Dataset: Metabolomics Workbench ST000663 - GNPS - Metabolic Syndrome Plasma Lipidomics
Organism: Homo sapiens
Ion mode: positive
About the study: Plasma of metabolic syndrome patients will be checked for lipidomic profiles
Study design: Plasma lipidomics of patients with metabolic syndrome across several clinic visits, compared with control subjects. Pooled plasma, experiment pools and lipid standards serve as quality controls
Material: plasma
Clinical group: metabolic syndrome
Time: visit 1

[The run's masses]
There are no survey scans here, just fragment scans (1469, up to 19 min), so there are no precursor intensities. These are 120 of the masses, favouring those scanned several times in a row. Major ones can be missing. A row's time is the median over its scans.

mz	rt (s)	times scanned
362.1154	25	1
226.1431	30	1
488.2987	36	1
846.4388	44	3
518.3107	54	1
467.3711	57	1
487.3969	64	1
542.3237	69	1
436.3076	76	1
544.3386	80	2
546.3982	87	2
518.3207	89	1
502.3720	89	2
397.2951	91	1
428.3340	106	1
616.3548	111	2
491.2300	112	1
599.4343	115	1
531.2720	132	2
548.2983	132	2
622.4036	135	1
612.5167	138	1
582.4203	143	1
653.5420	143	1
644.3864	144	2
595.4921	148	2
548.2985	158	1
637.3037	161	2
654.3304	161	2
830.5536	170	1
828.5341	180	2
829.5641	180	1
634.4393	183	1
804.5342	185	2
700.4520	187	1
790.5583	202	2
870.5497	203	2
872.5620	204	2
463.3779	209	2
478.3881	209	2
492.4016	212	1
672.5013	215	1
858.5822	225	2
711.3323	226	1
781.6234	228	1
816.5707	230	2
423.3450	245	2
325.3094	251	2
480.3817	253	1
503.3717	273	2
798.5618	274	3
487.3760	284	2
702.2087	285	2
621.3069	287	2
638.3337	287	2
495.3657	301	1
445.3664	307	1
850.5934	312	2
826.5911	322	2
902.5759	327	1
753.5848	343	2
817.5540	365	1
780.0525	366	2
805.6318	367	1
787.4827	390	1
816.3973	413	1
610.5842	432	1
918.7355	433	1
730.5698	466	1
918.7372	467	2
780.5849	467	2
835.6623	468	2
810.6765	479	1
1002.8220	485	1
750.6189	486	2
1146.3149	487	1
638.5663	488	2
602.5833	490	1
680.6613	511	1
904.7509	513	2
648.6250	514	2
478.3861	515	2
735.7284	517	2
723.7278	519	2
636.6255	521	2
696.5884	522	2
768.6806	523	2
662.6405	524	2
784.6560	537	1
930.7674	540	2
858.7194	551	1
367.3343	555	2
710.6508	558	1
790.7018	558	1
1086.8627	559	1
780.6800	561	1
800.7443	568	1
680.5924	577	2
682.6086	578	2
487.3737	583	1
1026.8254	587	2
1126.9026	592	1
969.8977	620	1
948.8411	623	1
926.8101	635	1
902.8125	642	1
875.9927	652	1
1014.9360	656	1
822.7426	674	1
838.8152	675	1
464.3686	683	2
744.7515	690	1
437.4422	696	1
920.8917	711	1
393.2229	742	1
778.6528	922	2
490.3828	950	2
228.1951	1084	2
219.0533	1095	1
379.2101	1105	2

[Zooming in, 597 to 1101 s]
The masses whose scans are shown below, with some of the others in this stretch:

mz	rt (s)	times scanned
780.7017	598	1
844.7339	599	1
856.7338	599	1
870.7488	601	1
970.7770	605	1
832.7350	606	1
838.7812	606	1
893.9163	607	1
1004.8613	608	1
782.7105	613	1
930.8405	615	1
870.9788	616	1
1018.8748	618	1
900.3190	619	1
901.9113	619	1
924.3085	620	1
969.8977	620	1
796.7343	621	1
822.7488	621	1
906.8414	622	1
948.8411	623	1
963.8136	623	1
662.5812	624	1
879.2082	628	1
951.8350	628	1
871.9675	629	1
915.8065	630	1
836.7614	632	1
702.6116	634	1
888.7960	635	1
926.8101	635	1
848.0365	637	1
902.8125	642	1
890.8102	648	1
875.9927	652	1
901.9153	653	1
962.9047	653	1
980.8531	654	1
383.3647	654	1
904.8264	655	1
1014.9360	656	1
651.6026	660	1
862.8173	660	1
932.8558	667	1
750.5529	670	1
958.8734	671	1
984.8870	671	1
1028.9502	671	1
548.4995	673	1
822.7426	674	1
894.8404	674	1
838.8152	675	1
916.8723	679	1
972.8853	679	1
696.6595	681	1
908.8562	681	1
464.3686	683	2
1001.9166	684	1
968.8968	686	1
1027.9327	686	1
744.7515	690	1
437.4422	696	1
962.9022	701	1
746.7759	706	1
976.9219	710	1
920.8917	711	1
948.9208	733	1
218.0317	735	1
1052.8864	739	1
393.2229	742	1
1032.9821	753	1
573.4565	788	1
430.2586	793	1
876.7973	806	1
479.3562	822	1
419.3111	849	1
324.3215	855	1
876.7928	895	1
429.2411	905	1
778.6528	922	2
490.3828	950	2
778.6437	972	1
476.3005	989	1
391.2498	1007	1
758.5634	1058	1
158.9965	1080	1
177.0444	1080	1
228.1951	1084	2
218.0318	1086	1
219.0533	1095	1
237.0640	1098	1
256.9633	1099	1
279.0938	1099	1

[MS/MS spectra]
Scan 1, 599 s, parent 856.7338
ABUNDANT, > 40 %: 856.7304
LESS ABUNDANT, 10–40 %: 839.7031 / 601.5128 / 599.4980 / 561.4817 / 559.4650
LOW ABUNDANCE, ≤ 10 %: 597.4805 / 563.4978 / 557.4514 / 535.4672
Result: Level 4: C54H98NO6+.
Peak assignments:
- 535.4672 C34H63O4+
- 557.4514 C36H61O4+
- 599.4980 C39H67O4+
- 856.7304 C54H98NO6+ (precursor)

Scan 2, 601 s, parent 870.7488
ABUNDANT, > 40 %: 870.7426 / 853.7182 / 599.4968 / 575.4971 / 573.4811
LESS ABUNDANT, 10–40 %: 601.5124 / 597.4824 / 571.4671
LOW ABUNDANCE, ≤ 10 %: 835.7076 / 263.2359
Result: Level 4: C55H100NO6+.
Peak assignments:
- 263.2359 C18H31O+
- 571.4671 C37H63O4+
- 597.4824 C39H65O4+

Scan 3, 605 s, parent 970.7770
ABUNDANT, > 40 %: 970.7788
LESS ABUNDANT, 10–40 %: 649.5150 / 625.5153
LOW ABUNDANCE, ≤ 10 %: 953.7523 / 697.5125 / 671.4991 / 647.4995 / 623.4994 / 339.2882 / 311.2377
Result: Lipid: TG 60:11 (C63H100O6, [M+NH4]+). Sum composition; the individual chains are not resolved.
Peak assignments:
- 311.2377 C22H31O+
- 339.2882 C21H39O3+
- 623.4994 C41H67O4+
- 625.5153 C41H69O4+
- 647.4995 C43H67O4+
- 649.5150 C43H69O4+
- 671.4991 C45H67O4+
- 697.5125 C47H69O4+
- 953.7523 C63H101O6+ loss of NH3
- 970.7788 C63H104NO6+ (precursor)

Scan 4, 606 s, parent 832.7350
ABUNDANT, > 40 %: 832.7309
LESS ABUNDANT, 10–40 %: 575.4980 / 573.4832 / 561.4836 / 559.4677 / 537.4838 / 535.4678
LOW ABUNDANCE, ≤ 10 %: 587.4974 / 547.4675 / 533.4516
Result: The ion is C52H98NO6+.
Peak assignments:
- 533.4516 C34H61O4+
- 535.4678 C34H63O4+
- 537.4838 C34H65O4+
- 547.4675 C35H63O4+
- 559.4677 C36H63O4+
- 561.4836 C36H65O4+
- 573.4832 C37H65O4+
- 575.4980 C37H67O4+
- 832.7309 C52H98NO6+ (precursor)

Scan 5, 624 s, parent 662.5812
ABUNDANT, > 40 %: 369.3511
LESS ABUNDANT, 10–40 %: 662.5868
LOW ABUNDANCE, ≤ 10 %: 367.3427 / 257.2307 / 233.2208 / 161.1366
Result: [M+NH4]+ of CE 18:4, C45H72O2 (rule-based lipid annotation). The chain is known only by its carbons and double bonds.
Peak assignments:
- 369.3511 C27H45+
- 662.5868 C45H76NO2+ (precursor)

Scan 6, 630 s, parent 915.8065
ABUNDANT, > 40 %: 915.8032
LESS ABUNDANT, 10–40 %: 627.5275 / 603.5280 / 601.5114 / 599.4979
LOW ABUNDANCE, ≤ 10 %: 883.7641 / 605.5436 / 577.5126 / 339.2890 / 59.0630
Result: The ion is C57H107N2O6+. Another ion of the same compound would help confirm this.
Peak assignments:
- 339.2890 C21H39O3+
- 577.5126 C32H69N2O6+
- 601.5114 C34H69N2O6+
- 603.5280 C34H71N2O6+
- 605.5436 C34H73N2O6+
- 627.5275 C36H71N2O6+
- 883.7641 C56H101NO6+•
- 915.8032 C57H107N2O6+ (precursor)

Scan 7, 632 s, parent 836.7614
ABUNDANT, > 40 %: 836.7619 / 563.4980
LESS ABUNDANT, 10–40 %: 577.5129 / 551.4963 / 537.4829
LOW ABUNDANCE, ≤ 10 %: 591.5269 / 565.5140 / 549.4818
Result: Tentative composition C52H100NO6+. The selected precursor is its M+2 isotope peak.

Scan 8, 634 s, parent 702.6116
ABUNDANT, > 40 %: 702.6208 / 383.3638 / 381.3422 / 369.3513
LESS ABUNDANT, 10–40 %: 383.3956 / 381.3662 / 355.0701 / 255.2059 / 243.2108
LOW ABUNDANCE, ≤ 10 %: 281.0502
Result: [M+NH4]+ of CE 21:5, C48H76O2 (rule-based lipid annotation).
Peak assignments:
- 243.2108 C18H27+
- 369.3513 C27H45+
- 383.3638 C28H47+
- 702.6208 C48H80NO2+ (precursor)

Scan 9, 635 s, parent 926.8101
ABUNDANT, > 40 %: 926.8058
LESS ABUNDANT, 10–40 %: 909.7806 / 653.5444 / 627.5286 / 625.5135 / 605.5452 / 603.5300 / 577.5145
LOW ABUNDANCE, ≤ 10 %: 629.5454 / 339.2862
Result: Precursor ion composition C59H108NO6+; no structure assigned.
Peak assignments:
- 339.2862 C21H39O3+
- 577.5145 C37H69O4+
- 603.5300 C39H71O4+
- 605.5452 C39H73O4+
- 625.5135 C41H69O4+
- 629.5454 C41H73O4+
- 653.5444 C43H73O4+
- 926.8058 C59H108NO6+ (precursor)

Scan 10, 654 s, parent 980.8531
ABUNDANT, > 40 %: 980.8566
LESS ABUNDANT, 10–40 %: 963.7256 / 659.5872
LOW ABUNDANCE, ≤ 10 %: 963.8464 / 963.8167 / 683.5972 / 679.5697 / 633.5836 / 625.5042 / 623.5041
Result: The ion is C63H114NO6+.
Peak assignments:
- 623.5041 C41H67O4+
- 625.5042 C40H67NO4+•
- 659.5872 C42H77NO4+•
- 679.5697 C45H75O4+
- 683.5972 C45H79O4+
- 980.8566 C63H114NO6+ (precursor)

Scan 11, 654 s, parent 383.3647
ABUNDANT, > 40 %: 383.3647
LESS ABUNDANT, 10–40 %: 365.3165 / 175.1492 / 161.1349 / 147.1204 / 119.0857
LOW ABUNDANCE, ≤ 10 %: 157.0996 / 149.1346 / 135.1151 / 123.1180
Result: Tentative composition C28H47+. This scan alone may not settle the call.

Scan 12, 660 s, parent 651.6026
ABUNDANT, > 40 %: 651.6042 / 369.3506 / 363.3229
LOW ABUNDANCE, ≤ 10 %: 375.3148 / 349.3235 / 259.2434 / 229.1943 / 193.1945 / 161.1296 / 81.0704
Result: A weak lead: CE 18:1, C45H78O2, [M+H]+.
Peak assignments:
- 81.0704 C6H9+
- 193.1945 C14H25+
- 229.1943 C17H25+
- 259.2434 C19H31+
- 363.3229 C24H43O2+
- 369.3506 C27H45+
- 651.6042 C45H79O2+ (precursor)

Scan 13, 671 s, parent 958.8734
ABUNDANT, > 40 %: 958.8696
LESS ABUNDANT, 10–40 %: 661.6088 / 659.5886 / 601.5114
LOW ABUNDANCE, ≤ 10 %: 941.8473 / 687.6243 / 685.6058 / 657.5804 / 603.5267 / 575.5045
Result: The ion is C61H116NO6+. Likely class: Glycerolipids.
Peak assignments:
- 575.5045 C37H67O4+
- 657.5804 C43H77O4+
- 659.5886 C42H77NO4+•
- 661.6088 C43H81O4+
- 687.6243 C45H83O4+
- 941.8473 C61H113O6+ loss of NH3
- 958.8696 C61H116NO6+ (precursor)

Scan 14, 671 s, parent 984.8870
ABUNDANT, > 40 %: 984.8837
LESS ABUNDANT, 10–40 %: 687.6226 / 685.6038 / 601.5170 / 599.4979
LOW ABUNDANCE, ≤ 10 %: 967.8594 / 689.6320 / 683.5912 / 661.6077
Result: Precursor ion composition C63H118NO6+; no structure assigned.
Peak assignments:
- 599.4979 C39H67O4+
- 601.5170 C39H69O4+
- 661.6077 C43H81O4+
- 683.5912 C45H79O4+
- 685.6038 C44H79NO4+•
- 687.6226 C45H83O4+
- 689.6320 C44H83NO4+•
- 984.8837 C63H118NO6+ (precursor)

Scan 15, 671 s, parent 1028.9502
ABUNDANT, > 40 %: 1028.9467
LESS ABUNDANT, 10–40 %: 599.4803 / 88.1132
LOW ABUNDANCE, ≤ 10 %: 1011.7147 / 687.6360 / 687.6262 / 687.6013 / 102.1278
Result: Small ions: 102.1278 C6H16N+, 88.1132 C5H14N+.

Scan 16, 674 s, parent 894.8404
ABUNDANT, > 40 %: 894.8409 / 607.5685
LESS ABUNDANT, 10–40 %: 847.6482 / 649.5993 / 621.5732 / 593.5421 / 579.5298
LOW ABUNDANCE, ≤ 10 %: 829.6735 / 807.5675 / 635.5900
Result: The ion is C56H112NO6+.
Peak assignments:
- 579.5298 C37H71O4+
- 607.5685 C39H75O4+
- 894.8409 C56H112NO6+ (precursor)

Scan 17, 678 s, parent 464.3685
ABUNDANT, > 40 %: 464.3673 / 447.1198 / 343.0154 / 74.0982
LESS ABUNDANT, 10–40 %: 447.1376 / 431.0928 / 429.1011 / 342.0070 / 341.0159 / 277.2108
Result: Not annotated.

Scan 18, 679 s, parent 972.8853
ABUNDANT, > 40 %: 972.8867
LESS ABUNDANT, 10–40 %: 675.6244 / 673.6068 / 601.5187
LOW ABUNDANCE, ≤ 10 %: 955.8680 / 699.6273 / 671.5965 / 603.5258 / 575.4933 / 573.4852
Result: The ion is C62H118NO6+. Likely class: Glycerolipids.
Peak assignments:
- 573.4852 C37H65O4+
- 575.4933 C36H65NO4+•
- 601.5187 C39H69O4+
- 603.5258 C38H69NO4+•
- 671.5965 C44H79O4+
- 673.6068 C44H81O4+
- 675.6244 C44H83O4+
- 699.6273 C46H83O4+
- 955.8680 C62H115O6+ loss of NH3
- 972.8867 C62H118NO6+ (precursor)

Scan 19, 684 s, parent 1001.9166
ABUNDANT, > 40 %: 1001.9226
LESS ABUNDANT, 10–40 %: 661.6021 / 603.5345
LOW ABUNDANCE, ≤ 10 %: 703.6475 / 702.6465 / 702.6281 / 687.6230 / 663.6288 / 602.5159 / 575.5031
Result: Tentative composition C63H121N2O6+. Another ion of the same compound would help confirm this.
Peak assignments:
- 575.5031 C37H67O4+
- 602.5159 C38H68NO4+
- 603.5345 C39H71O4+
- 661.6021 C42H79NO4+•
- 663.6288 C43H83O4+
- 702.6281 C44H82N2O4+•
- 1001.9226 C63H121N2O6+ (precursor)

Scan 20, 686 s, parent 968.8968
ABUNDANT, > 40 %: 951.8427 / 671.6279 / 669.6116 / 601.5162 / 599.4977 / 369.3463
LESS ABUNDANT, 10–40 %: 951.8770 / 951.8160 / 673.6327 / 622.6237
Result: The ion is C63H118NO5+. Likely class: Glycerolipids.
Peak assignments:
- 599.4977 C39H67O4+
- 601.5162 C39H69O4+
- 671.6279 C45H83O3+
- 673.6327 C44H83NO3+•
- 951.8770 C63H115O5+ loss of NH3

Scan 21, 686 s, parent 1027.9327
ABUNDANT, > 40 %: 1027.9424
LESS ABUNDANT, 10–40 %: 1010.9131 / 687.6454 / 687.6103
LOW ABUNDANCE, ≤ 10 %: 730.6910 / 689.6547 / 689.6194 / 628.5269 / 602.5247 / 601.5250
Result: The ion is C65H123N2O6+. Another ion of the same compound would help confirm this.
Peak assignments:
- 628.5269 C40H70NO4+
- 687.6103 C44H81NO4+•
- 687.6454 C42H87O6+
- 689.6194 C43H81N2O4+
- 689.6547 C44H85N2O3+
- 730.6910 C44H92NO6+
- 1010.9131 C65H120NO6+ loss of NH3
- 1027.9424 C65H123N2O6+ (precursor)

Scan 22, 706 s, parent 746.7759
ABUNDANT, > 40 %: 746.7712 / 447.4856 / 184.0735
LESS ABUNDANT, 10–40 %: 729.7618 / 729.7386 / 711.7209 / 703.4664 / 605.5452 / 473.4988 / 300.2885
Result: No annotation.

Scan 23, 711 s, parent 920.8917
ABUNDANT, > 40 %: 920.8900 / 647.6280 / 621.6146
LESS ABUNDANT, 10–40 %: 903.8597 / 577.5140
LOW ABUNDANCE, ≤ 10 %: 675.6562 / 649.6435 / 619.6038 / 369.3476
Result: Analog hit: TG O-58:2 | [M+NH4]+ | delta -26.0157 | -C2H2. 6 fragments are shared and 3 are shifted. That gives C59H114O5 ([M+NH4]+). Suggests C2H2 fewer. Treat the relationship as a lead only.
Peak assignments:
- 619.6038 C41H79O3+
- 647.6280 C43H83O3+
- 920.8900 C59H118NO5+ (precursor)

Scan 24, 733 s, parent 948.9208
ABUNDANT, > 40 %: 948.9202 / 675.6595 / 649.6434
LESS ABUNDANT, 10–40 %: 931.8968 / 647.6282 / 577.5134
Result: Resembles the [M+NH4]+ spectrum of TG O-58:2 (m/z 946.9161); the precursor differs by +H2. (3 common, 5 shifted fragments) Ion C61H122NO5+, neutral C61H118O5. Likely change: two more hydrogens (a reduced form). The formula is firmer than the structure.
Peak assignments:
- 647.6282 C43H83O3+
- 675.6595 C45H87O3+
- 948.9202 C61H122NO5+ (precursor)

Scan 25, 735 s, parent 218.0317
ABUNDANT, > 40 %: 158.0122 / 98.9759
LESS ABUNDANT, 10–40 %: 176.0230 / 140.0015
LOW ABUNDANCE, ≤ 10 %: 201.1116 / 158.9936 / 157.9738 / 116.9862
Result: Reads as calcium adduct ion (CaC6H12NO5+).

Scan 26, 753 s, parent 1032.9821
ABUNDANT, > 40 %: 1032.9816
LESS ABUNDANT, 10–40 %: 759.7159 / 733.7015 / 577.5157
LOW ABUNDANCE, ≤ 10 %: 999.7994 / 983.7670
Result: Tentative composition C66H130NO6+.
Peak assignments:
- 577.5157 C37H69O4+
- 733.7015 C48H93O4+
- 759.7159 C50H95O4+
- 1032.9816 C66H130NO6+ (precursor)

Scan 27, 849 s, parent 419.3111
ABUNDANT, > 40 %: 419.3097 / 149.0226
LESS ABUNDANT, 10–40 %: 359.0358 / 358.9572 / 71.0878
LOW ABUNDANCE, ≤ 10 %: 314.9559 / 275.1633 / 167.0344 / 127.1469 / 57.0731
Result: Formula candidates: C26H43O4+ 0.17. Small ions: 127.1469 C9H19+.

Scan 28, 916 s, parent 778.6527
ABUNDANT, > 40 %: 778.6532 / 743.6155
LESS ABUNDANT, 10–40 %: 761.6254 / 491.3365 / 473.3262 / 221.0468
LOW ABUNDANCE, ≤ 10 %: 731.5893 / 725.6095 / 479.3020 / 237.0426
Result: Neutral losses: NH3 to 761.6254, H2O + NH3 to 743.6155.

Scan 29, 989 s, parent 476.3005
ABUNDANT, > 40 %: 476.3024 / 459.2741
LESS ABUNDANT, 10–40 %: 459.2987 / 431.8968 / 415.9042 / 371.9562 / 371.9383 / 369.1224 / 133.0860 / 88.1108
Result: Neutral losses: NH3 to 459.2741. Small ions: 88.1108 C5H14N+.

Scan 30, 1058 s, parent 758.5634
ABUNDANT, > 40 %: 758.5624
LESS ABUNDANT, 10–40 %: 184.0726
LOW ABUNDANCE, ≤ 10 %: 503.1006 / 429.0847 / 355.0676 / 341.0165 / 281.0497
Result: phosphatidylcholine; PC 34:2; C42H80NO8P; [M+H]+. Only the total of carbons and double bonds is known.
Peak assignments:
- 184.0726 C5H15NO4P+
- 758.5624 C42H81NO8P+ (precursor)

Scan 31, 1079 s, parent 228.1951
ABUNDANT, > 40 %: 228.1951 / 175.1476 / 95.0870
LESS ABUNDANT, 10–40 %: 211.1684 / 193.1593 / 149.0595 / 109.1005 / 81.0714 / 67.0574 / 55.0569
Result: The ion is C13H26NO2+. This scan alone may not settle the call.

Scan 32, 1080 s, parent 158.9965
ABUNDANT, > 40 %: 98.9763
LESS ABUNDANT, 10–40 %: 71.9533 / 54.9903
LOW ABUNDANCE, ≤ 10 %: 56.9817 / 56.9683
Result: Likely inorganic or metal-containing ion.

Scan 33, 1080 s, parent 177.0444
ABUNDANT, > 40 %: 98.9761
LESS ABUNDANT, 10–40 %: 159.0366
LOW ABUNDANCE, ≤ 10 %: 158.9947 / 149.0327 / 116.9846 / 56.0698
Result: Likely metal adduct ion.

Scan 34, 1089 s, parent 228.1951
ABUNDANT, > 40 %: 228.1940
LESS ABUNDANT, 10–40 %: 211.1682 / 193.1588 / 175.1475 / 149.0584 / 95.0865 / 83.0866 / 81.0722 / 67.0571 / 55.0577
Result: Formula candidates: C13H26NO2+ 0.68. The first would be C13H25NO2 as [M+H]+. Assuming C13H26NO2+: fragment formulas: 211.1682 C13H23O2+, 193.1588 C13H21O+, 175.1475 C13H19+, 95.0865 C7H11+, 83.0866 C6H11+. Neutral losses: H2O + NH3 to 193.1588.

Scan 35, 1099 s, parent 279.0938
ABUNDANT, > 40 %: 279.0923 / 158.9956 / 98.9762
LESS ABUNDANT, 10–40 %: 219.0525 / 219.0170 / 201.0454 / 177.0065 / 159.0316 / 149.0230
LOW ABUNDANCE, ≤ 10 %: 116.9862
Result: The ion is C18H16OP+. Some main peaks are unassigned, so the spectrum may be mixed.

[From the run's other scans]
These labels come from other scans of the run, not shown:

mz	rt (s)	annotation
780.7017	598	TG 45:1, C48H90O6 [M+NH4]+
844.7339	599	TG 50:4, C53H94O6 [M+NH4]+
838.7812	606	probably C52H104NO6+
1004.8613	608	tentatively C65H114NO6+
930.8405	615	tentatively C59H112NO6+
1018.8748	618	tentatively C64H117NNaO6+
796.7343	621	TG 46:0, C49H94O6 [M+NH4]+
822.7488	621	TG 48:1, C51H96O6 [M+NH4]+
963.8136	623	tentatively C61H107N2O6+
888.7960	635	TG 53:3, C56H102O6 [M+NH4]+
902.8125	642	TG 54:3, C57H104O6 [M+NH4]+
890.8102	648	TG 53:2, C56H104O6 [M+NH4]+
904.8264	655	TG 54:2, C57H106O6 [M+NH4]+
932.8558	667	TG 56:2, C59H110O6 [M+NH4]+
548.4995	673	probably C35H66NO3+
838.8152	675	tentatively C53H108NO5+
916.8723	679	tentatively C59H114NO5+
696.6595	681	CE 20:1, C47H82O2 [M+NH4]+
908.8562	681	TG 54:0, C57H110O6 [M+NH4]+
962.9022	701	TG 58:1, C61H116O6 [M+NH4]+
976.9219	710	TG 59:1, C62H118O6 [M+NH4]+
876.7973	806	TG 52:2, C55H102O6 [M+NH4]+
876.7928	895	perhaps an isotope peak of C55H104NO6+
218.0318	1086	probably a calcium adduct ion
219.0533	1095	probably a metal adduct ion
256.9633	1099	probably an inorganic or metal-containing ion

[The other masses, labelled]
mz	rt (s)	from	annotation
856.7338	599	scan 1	C54H98NO6+
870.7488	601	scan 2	C55H100NO6+
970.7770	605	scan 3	TG 60:11, C63H100O6 [M+NH4]+
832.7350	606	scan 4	C52H98NO6+
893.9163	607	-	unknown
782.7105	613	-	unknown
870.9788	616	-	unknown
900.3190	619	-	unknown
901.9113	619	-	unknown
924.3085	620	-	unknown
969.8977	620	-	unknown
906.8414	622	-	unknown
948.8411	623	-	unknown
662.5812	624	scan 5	CE 18:4, C45H72O2 [M+NH4]+
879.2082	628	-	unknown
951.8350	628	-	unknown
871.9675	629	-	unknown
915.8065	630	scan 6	probably C57H107N2O6+
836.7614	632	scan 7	perhaps an isotope peak of C52H100NO6+
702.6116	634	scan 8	CE 21:5, C48H76O2 [M+NH4]+
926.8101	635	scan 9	C59H108NO6+
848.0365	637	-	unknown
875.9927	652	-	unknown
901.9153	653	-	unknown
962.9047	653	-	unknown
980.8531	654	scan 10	C63H114NO6+
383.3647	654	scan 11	tentatively C28H47+
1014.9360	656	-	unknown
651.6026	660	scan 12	tentatively CE 18:1, C45H78O2 [M+H]+
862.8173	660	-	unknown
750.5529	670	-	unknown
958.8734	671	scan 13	C61H116NO6+
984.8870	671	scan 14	C63H118NO6+
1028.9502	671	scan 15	unknown
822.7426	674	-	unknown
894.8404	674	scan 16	C56H112NO6+
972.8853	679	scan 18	C62H118NO6+
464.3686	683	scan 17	unknown
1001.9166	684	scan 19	tentatively C63H121N2O6+
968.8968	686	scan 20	C63H118NO5+
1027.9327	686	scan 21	probably C65H123N2O6+
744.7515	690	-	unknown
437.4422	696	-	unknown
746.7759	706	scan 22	unknown
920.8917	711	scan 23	probably C59H114O5 [M+NH4]+
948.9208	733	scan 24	probably C61H118O5 [M+NH4]+
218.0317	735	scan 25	probably a calcium adduct ion
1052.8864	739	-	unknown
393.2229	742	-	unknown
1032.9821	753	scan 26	tentatively C66H130NO6+
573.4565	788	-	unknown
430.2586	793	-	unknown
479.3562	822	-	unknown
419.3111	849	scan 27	unknown
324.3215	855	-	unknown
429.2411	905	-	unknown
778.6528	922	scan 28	unknown
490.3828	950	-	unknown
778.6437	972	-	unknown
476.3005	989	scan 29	unknown
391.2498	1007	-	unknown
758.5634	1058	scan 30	PC 34:2, C42H80NO8P [M+H]+
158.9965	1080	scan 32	probably an inorganic or metal-containing ion
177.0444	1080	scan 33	probably a metal adduct ion
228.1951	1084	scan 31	probably C13H26NO2+
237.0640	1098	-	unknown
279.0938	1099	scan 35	probably C18H16OP+ (the spectrum may be mixed)